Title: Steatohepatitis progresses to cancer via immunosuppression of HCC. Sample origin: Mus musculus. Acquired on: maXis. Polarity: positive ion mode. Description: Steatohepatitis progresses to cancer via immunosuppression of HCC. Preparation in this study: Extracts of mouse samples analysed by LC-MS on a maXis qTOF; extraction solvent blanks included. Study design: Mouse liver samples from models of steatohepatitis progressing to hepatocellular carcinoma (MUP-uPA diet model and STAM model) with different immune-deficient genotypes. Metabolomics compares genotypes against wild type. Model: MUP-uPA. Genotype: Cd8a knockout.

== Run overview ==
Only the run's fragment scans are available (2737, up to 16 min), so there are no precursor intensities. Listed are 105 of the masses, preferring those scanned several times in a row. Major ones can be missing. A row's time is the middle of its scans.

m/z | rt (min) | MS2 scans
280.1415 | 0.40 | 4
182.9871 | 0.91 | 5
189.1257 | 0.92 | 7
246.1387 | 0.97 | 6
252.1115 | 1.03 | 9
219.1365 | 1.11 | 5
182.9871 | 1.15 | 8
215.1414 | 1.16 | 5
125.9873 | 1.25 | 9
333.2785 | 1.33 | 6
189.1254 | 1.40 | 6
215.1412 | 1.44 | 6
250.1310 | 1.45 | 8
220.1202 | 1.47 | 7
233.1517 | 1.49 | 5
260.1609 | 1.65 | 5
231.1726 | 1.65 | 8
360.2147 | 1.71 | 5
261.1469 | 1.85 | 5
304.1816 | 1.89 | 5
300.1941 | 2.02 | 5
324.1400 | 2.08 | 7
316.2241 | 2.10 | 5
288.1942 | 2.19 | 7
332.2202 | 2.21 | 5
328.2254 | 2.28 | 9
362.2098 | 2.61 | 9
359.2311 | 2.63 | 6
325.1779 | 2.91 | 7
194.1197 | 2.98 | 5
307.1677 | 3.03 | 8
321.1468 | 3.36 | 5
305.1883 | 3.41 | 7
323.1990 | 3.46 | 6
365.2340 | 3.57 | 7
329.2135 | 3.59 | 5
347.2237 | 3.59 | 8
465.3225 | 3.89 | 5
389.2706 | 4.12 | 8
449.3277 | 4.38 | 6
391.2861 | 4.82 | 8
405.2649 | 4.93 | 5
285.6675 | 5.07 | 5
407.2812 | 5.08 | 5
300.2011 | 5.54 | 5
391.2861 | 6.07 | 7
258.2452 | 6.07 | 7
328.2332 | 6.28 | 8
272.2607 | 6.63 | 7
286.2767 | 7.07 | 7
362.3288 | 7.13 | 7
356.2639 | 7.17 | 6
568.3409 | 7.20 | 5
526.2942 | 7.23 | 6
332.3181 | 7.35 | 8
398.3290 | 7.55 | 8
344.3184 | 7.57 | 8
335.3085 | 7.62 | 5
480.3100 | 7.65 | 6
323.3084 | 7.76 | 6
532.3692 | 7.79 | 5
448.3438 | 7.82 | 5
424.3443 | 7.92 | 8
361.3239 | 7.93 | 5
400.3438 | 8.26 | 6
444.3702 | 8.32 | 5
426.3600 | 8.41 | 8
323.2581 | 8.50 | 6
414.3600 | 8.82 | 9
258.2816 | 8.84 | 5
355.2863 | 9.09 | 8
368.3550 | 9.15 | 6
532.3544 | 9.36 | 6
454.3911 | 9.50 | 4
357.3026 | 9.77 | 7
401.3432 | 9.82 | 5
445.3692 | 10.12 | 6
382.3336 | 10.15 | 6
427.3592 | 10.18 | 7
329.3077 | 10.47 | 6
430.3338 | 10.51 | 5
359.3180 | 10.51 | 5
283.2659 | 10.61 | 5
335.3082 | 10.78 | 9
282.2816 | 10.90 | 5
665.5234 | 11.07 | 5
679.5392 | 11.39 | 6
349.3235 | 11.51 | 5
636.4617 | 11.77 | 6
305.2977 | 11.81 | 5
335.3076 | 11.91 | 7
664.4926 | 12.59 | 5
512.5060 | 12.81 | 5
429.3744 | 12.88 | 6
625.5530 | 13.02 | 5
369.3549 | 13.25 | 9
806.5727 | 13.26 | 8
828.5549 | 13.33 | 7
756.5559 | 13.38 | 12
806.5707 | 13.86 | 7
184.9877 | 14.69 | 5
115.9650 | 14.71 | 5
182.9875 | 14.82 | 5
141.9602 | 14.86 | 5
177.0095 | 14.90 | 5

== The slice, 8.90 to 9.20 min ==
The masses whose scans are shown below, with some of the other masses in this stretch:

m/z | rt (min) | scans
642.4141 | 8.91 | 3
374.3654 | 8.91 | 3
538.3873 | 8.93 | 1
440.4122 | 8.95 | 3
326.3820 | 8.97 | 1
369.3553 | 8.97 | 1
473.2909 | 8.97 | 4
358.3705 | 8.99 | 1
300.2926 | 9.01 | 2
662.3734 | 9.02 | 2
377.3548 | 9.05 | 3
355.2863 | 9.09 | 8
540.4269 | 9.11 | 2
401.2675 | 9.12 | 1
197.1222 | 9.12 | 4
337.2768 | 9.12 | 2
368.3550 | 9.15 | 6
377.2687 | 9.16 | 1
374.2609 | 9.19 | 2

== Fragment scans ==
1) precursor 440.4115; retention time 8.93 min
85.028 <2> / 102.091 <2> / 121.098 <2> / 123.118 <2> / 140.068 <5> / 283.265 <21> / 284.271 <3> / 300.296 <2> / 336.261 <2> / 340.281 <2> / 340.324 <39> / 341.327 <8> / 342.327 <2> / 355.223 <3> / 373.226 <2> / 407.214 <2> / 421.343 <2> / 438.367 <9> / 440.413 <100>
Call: Likely formula C27H53NO3 ([M+H]+, ion C27H54NO3+).
Possible structures for C27H53NO3 [M+H]+ (probability): CCCCCCCCCCCCCCCC(=O)OCCN1C(C)(C)CC(O)CC1(C)C (in silico): 21%; not listed: 79%
Assigned peaks: 440.413 C27H54NO3+ precursor; 340.324 C21H42NO2+ (loss of C6H12O); 283.265 C18H35O2+ (loss of C9H19NO); 123.118 C9H15+; 102.091 C5H12NO+; 85.028 C4H5O2+

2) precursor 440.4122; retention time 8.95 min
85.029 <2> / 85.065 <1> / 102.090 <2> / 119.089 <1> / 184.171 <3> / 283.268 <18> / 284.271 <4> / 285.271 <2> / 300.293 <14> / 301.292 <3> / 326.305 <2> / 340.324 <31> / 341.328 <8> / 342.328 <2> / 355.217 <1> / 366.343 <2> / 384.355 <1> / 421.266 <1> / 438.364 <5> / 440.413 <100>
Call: Likely formula C27H53NO3 ([M+H]+, ion C27H54NO3+).
Possible structures for C27H53NO3 [M+H]+ (probability): CCCCCCCCCCCCCCCC(=O)OCCN1C(C)(C)CC(O)CC1(C)C (in silico): 21%; not listed: 79%
Assigned peaks: 440.413 C27H54NO3+ precursor; 384.355 C23H46NO3+ (loss of C4H8); 366.343 C23H44NO2+ (loss of C4H10O); 340.324 C21H42NO2+ (loss of C6H12O); 326.305 C20H40NO2+ (loss of C7H14O); 300.293 C18H38NO2+ (loss of C9H16O); 283.268 C18H35O2+ (loss of C9H19NO); 184.171 C11H22NO+; 102.090 C5H12NO+; 85.065 C5H9O+; 85.029 C4H5O2+

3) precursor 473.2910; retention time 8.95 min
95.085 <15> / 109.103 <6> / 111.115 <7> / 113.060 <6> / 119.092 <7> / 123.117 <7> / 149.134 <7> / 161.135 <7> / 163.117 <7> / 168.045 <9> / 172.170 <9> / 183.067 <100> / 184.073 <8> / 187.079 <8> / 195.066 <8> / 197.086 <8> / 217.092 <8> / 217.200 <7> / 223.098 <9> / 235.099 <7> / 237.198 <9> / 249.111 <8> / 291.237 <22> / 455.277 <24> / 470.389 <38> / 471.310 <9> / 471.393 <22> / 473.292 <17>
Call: Best ion formula, uncertain: C28H41O6+. A better scan would help confirm this.
Assigned peaks: 473.292 C28H41O6+ precursor; 291.237 C19H31O2+ (loss of C9H10O4); 249.111 C14H17O4+; 235.099 C13H15O4+; 223.098 C12H15O4+; 195.066 C10H11O4+; 183.067 C9H11O4+; 161.135 C12H17+; 149.134 C11H17+; 123.117 C9H15+; 113.060 C6H9O2+; 109.103 C8H13+; 95.085 C7H11+

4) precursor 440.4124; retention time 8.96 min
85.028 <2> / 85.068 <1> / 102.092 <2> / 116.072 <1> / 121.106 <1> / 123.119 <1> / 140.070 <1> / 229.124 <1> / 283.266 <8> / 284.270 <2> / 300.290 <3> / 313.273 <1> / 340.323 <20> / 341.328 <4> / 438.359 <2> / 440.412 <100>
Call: Likely formula C27H53NO3 ([M+H]+, ion C27H54NO3+).
Possible structures for C27H53NO3 [M+H]+ (probability): CCCCCCCCCCCCCCCC(=O)OCCN1C(C)(C)CC(O)CC1(C)C (in silico): 21%; not listed: 79%
Assigned peaks: 440.412 C27H54NO3+ precursor; 340.323 C21H42NO2+ (loss of C6H12O); 313.273 C19H37O3+ (loss of C8H17N); 300.290 C18H38NO2+ (loss of C9H16O); 283.266 C18H35O2+ (loss of C9H19NO); 140.070 C7H10NO2+; 123.119 C9H15+; 116.072 C5H10NO2+; 102.092 C5H12NO+; 85.028 C4H5O2+

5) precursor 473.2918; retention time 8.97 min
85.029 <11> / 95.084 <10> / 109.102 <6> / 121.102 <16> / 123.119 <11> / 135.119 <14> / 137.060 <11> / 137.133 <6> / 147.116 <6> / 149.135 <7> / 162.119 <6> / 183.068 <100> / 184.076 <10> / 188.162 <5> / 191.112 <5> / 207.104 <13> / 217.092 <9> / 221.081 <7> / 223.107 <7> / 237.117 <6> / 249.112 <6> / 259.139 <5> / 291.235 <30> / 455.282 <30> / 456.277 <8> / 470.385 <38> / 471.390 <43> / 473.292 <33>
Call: Best ion formula, uncertain: C28H41O6+.
Assigned peaks: 473.292 C28H41O6+ precursor; 455.282 C28H39O5+ (loss of H2O); 291.235 C19H31O2+ (loss of C9H10O4); 249.112 C14H17O4+; 237.117 C13H17O4+; 221.081 C12H13O4+; 207.104 C12H15O3+; 183.068 C9H11O4+; 149.135 C11H17+; 137.133 C10H17+; 137.060 C8H9O2+; 135.119 C10H15+; 123.119 C9H15+; 121.102 C9H13+; 109.102 C8H13+; 85.029 C4H5O2+

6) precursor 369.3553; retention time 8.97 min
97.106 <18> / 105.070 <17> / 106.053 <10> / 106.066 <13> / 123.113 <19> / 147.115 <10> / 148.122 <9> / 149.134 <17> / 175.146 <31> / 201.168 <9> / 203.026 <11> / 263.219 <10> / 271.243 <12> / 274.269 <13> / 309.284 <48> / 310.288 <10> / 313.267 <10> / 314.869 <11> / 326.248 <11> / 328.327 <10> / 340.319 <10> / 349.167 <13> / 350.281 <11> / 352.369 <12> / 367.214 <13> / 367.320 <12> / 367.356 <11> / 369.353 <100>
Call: Best ion formula, uncertain: C27H45+. A better scan would help confirm this.

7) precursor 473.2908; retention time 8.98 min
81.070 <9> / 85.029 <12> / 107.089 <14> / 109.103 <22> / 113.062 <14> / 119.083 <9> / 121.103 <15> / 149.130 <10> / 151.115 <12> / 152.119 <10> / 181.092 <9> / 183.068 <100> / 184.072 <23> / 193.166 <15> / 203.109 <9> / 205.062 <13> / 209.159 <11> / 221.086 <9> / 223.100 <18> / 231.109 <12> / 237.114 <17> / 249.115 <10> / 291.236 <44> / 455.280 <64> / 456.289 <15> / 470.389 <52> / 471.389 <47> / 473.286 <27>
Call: Best ion formula, uncertain: C28H41O6+. A better scan would help confirm this.
Assigned peaks: 455.280 C28H39O5+ (loss of H2O); 291.236 C19H31O2+ (loss of C9H10O4); 249.115 C14H17O4+; 237.114 C13H17O4+; 223.100 C12H15O4+; 203.109 C13H15O2+; 183.068 C9H11O4+; 121.103 C9H13+; 113.062 C6H9O2+; 109.103 C8H13+; 85.029 C4H5O2+; 81.070 C6H9+

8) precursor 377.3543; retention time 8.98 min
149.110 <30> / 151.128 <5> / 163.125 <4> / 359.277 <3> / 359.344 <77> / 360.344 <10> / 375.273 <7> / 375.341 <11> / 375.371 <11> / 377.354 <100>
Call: Likely formula C24H44N2O ([M+H]+, ion C24H45N2O+). A better scan would help confirm this.
Assigned peaks: 377.354 C24H45N2O+ precursor; 359.344 C24H43N2+ (loss of H2O); 163.125 C10H15N2+; 149.110 C9H13N2+

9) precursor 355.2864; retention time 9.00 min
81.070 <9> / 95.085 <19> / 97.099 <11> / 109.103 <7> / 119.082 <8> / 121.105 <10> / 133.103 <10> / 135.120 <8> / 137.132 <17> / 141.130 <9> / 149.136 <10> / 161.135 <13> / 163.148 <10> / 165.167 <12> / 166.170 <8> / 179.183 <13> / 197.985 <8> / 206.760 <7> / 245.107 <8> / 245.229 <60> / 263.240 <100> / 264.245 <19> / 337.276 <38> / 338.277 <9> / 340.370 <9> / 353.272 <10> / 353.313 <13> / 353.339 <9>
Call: Level 3: C21H38O4 | [M+H]+ | MG 18:2 or isomer.
Assigned peaks: 337.276 C21H37O3+ (loss of H2O); 263.240 C18H31O+ (loss of C3H8O3); 245.229 C18H29+; 163.148 C12H19+ (loss of C9H20O4); 161.135 C12H17+; 141.130 C9H17O+; 137.132 C10H17+; 133.103 C10H13+; 109.103 C8H13+; 95.085 C7H11+; 81.070 C6H9+

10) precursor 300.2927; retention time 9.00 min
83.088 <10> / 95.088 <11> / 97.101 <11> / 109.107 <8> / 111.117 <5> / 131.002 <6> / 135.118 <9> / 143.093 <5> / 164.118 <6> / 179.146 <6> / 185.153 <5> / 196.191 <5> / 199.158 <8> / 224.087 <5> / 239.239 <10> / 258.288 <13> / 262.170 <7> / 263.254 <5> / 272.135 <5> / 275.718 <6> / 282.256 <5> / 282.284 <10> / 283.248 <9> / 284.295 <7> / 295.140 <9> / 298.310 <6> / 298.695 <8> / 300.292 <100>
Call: Best ion formula, uncertain: C18H38NO2+.

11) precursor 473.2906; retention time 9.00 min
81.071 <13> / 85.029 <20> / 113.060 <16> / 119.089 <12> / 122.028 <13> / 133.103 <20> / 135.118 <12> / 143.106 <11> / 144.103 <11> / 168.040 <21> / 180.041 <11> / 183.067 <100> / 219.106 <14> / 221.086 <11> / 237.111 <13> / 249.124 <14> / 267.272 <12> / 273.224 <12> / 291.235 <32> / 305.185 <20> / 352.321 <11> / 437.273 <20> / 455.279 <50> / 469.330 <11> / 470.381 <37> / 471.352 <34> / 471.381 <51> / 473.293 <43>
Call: Best ion formula, uncertain: C28H41O6+.
Assigned peaks: 473.293 C28H41O6+ precursor; 455.279 C28H39O5+ (loss of H2O); 437.273 C28H37O4+ (loss of 2 H2O); 291.235 C19H31O2+ (loss of C9H10O4); 273.224 C19H29O+; 267.272 C18H35O+; 183.067 C9H11O4+; 143.106 C8H15O2+; 135.118 C10H15+; 133.103 C10H13+; 113.060 C6H9O2+; 85.029 C4H5O2+; 81.071 C6H9+

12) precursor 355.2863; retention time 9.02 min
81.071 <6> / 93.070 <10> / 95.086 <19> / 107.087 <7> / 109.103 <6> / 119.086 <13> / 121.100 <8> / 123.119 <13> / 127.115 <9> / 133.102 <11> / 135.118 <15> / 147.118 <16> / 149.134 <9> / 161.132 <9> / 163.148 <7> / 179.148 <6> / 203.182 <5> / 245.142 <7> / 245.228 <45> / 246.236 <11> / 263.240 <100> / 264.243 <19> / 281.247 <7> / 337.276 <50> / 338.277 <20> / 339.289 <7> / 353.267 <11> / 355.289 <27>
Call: Lipid MG 18:2 (C21H38O4, [M+H]+); chains and positions are not fixed.
Assigned peaks: 355.289 C21H39O4+ precursor; 337.276 C21H37O3+ (loss of H2O); 281.247 C18H33O2+ (loss of C3H6O2); 263.240 C18H31O+ (loss of C3H8O3); 245.228 C18H29+; 163.148 C12H19+ (loss of C9H20O4); 149.134 C11H17+; 147.118 C11H15+; 135.118 C10H15+; 133.102 C10H13+; 123.119 C9H15+; 119.086 C9H11+; 109.103 C8H13+; 107.087 C8H11+; 95.086 C7H11+; 93.070 C7H9+; 81.071 C6H9+

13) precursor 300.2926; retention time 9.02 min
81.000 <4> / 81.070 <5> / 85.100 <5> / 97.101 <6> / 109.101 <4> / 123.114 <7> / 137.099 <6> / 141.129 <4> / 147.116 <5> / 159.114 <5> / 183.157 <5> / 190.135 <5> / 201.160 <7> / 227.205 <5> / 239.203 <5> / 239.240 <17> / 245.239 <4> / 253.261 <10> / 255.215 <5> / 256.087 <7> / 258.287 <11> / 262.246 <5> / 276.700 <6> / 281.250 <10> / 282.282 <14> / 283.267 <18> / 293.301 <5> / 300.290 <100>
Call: Tentatively Palmitoylethanolamide, CCCCCCCCCCCCCCCC(=O)NCCO or a related isomer (C18H37NO2, [M+H]+).

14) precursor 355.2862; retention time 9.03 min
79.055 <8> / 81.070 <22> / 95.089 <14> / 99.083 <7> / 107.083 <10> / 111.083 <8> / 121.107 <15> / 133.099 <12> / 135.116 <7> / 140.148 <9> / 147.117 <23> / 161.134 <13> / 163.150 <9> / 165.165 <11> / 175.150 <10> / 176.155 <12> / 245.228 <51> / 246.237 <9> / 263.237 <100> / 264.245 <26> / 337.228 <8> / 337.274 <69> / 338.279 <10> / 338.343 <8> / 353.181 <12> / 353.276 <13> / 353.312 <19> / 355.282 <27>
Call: Tentatively the lipid MG 18:2 (C21H38O4, [M+H]+).
Assigned peaks: 337.274 C21H37O3+ (loss of H2O); 263.237 C18H31O+ (loss of C3H8O3); 245.228 C18H29+; 175.150 C13H19+; 165.165 C12H21+ (loss of C9H18O4); 163.150 C12H19+ (loss of C9H20O4); 161.134 C12H17+; 147.117 C11H15+; 135.116 C10H15+; 111.083 C7H11O+; 81.070 C6H9+; 79.055 C6H7+

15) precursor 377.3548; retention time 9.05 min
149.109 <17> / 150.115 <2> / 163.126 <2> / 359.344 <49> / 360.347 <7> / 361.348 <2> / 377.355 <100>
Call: Likely formula C24H44N2O ([M+H]+, ion C24H45N2O+).
Assigned peaks: 377.355 C24H45N2O+ precursor; 359.344 C24H43N2+ (loss of H2O); 163.126 C10H15N2+; 149.109 C9H13N2+

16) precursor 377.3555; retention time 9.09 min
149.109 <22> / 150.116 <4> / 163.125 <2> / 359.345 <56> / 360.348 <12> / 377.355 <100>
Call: Likely formula C24H44N2O ([M+H]+, ion C24H45N2O+).
Assigned peaks: 377.355 C24H45N2O+ precursor; 359.345 C24H43N2+ (loss of H2O); 163.125 C10H15N2+; 149.109 C9H13N2+

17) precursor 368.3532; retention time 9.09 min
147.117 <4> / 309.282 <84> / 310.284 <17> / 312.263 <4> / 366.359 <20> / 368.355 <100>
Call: Likely formula C23H46NO2 ([M]+, ion C23H46NO2+). A better scan would help confirm this.
Assigned peaks: 368.355 C23H46NO2+ precursor; 309.282 C20H37O2+ (loss of C3H9N); 147.117 C11H15+

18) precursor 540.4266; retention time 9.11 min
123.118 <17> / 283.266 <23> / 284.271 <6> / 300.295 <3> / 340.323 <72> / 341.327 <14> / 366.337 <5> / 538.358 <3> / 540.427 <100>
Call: Likely formula C31H57NO6 ([M+H]+, ion C31H58NO6+).
Possible structures for C31H57NO6 [M+H]+ (probability): CCCCCCCCCCCCCCCC(=O)OCCN1C(C)(C)CC(OC(=O)CCC(=O)O)CC1(C)C (in silico): 23%; not listed: 77%
Assigned peaks: 540.427 C31H58NO6+ precursor; 366.337 C23H44NO2+ (loss of C8H14O4); 340.323 C21H42NO2+; 300.295 C18H38NO2+; 283.266 C18H35O2+; 123.118 C9H15+

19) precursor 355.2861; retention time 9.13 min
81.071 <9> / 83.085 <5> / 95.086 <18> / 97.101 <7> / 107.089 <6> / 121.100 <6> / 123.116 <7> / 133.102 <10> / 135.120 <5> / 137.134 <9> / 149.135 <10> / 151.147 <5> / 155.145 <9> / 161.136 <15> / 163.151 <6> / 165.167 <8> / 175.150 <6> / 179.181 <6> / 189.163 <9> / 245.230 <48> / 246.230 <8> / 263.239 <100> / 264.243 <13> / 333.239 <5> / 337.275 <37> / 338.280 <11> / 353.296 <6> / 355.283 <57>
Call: [M+H]+ of C21H38O4. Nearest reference: MG 18:2; the fit is partial.
Assigned peaks: 355.283 C21H39O4+ precursor; 337.275 C21H37O3+ (loss of H2O); 263.239 C18H31O+ (loss of C3H8O3); 245.230 C18H29+; 179.181 C13H23+ (loss of C8H16O4); 175.150 C13H19+; 165.167 C12H21+ (loss of C9H18O4); 163.151 C12H19+ (loss of C9H20O4); 161.136 C12H17+; 155.145 C10H19O+; 149.135 C11H17+; 137.134 C10H17+; 133.102 C10H13+; 123.116 C9H15+; 121.100 C9H13+; 97.101 C7H13+; 95.086 C7H11+; 83.085 C6H11+; 81.071 C6H9+

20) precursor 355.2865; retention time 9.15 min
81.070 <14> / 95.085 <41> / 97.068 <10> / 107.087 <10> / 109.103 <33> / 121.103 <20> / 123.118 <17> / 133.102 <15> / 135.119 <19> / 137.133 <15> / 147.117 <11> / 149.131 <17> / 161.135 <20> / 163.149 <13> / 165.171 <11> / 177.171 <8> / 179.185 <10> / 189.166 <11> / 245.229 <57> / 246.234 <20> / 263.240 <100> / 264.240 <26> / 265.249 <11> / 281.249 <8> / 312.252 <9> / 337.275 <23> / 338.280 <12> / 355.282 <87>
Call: Level 3: C21H38O4 | [M+H]+ | MG 18:2 or isomer.
Assigned peaks: 337.275 C21H37O3+ (loss of H2O); 281.249 C18H33O2+ (loss of C3H6O2); 263.240 C18H31O+ (loss of C3H8O3); 245.229 C18H29+; 189.166 C14H21+; 163.149 C12H19+ (loss of C9H20O4); 161.135 C12H17+; 147.117 C11H15+; 137.133 C10H17+; 135.119 C10H15+; 133.102 C10H13+; 123.118 C9H15+; 121.103 C9H13+; 109.103 C8H13+; 107.087 C8H11+; 95.085 C7H11+; 81.070 C6H9+

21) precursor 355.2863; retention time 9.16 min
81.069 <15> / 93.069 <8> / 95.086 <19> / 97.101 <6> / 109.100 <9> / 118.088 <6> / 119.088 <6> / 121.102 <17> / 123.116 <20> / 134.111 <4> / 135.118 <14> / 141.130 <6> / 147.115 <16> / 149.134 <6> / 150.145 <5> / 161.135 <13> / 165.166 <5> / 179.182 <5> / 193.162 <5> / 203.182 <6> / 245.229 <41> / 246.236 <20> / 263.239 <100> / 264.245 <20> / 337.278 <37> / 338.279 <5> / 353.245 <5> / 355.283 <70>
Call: Tentative: MG 18:2 (C21H38O4, [M+H]+). The chain is known only by its carbons and double bonds.
Assigned peaks: 355.283 C21H39O4+ precursor; 263.239 C18H31O+ (loss of C3H8O3); 245.229 C18H29+; 179.182 C13H23+ (loss of C8H16O4); 165.166 C12H21+ (loss of C9H18O4); 161.135 C12H17+; 149.134 C11H17+; 141.130 C9H17O+; 135.118 C10H15+; 123.116 C9H15+; 121.102 C9H13+; 109.100 C8H13+; 97.101 C7H13+; 95.086 C7H11+; 93.069 C7H9+; 81.069 C6H9+

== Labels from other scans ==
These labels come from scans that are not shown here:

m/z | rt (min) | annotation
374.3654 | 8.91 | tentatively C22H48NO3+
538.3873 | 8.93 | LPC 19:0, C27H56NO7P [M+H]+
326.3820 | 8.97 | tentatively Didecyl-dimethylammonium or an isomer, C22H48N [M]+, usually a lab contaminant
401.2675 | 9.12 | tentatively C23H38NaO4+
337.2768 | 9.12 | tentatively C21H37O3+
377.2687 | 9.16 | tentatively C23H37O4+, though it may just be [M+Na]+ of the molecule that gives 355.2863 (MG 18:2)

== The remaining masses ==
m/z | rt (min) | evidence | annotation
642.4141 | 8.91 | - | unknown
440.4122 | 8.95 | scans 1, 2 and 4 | probably C27H53NO3 [M+H]+
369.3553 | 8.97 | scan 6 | tentatively C27H45+
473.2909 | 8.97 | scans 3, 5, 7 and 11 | tentatively C28H41O6+
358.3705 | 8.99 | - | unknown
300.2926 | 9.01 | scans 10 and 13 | tentatively Palmitoylethanolamide or an isomer, C18H37NO2 [M+H]+
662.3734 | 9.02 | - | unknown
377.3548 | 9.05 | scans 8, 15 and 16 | probably C24H44N2O [M+H]+
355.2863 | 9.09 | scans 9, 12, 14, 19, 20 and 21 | MG 18:2, C21H38O4 [M+H]+
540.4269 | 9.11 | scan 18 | probably C31H57NO6 [M+H]+
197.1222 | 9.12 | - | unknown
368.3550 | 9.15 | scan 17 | probably C23H46NO2 [M]+
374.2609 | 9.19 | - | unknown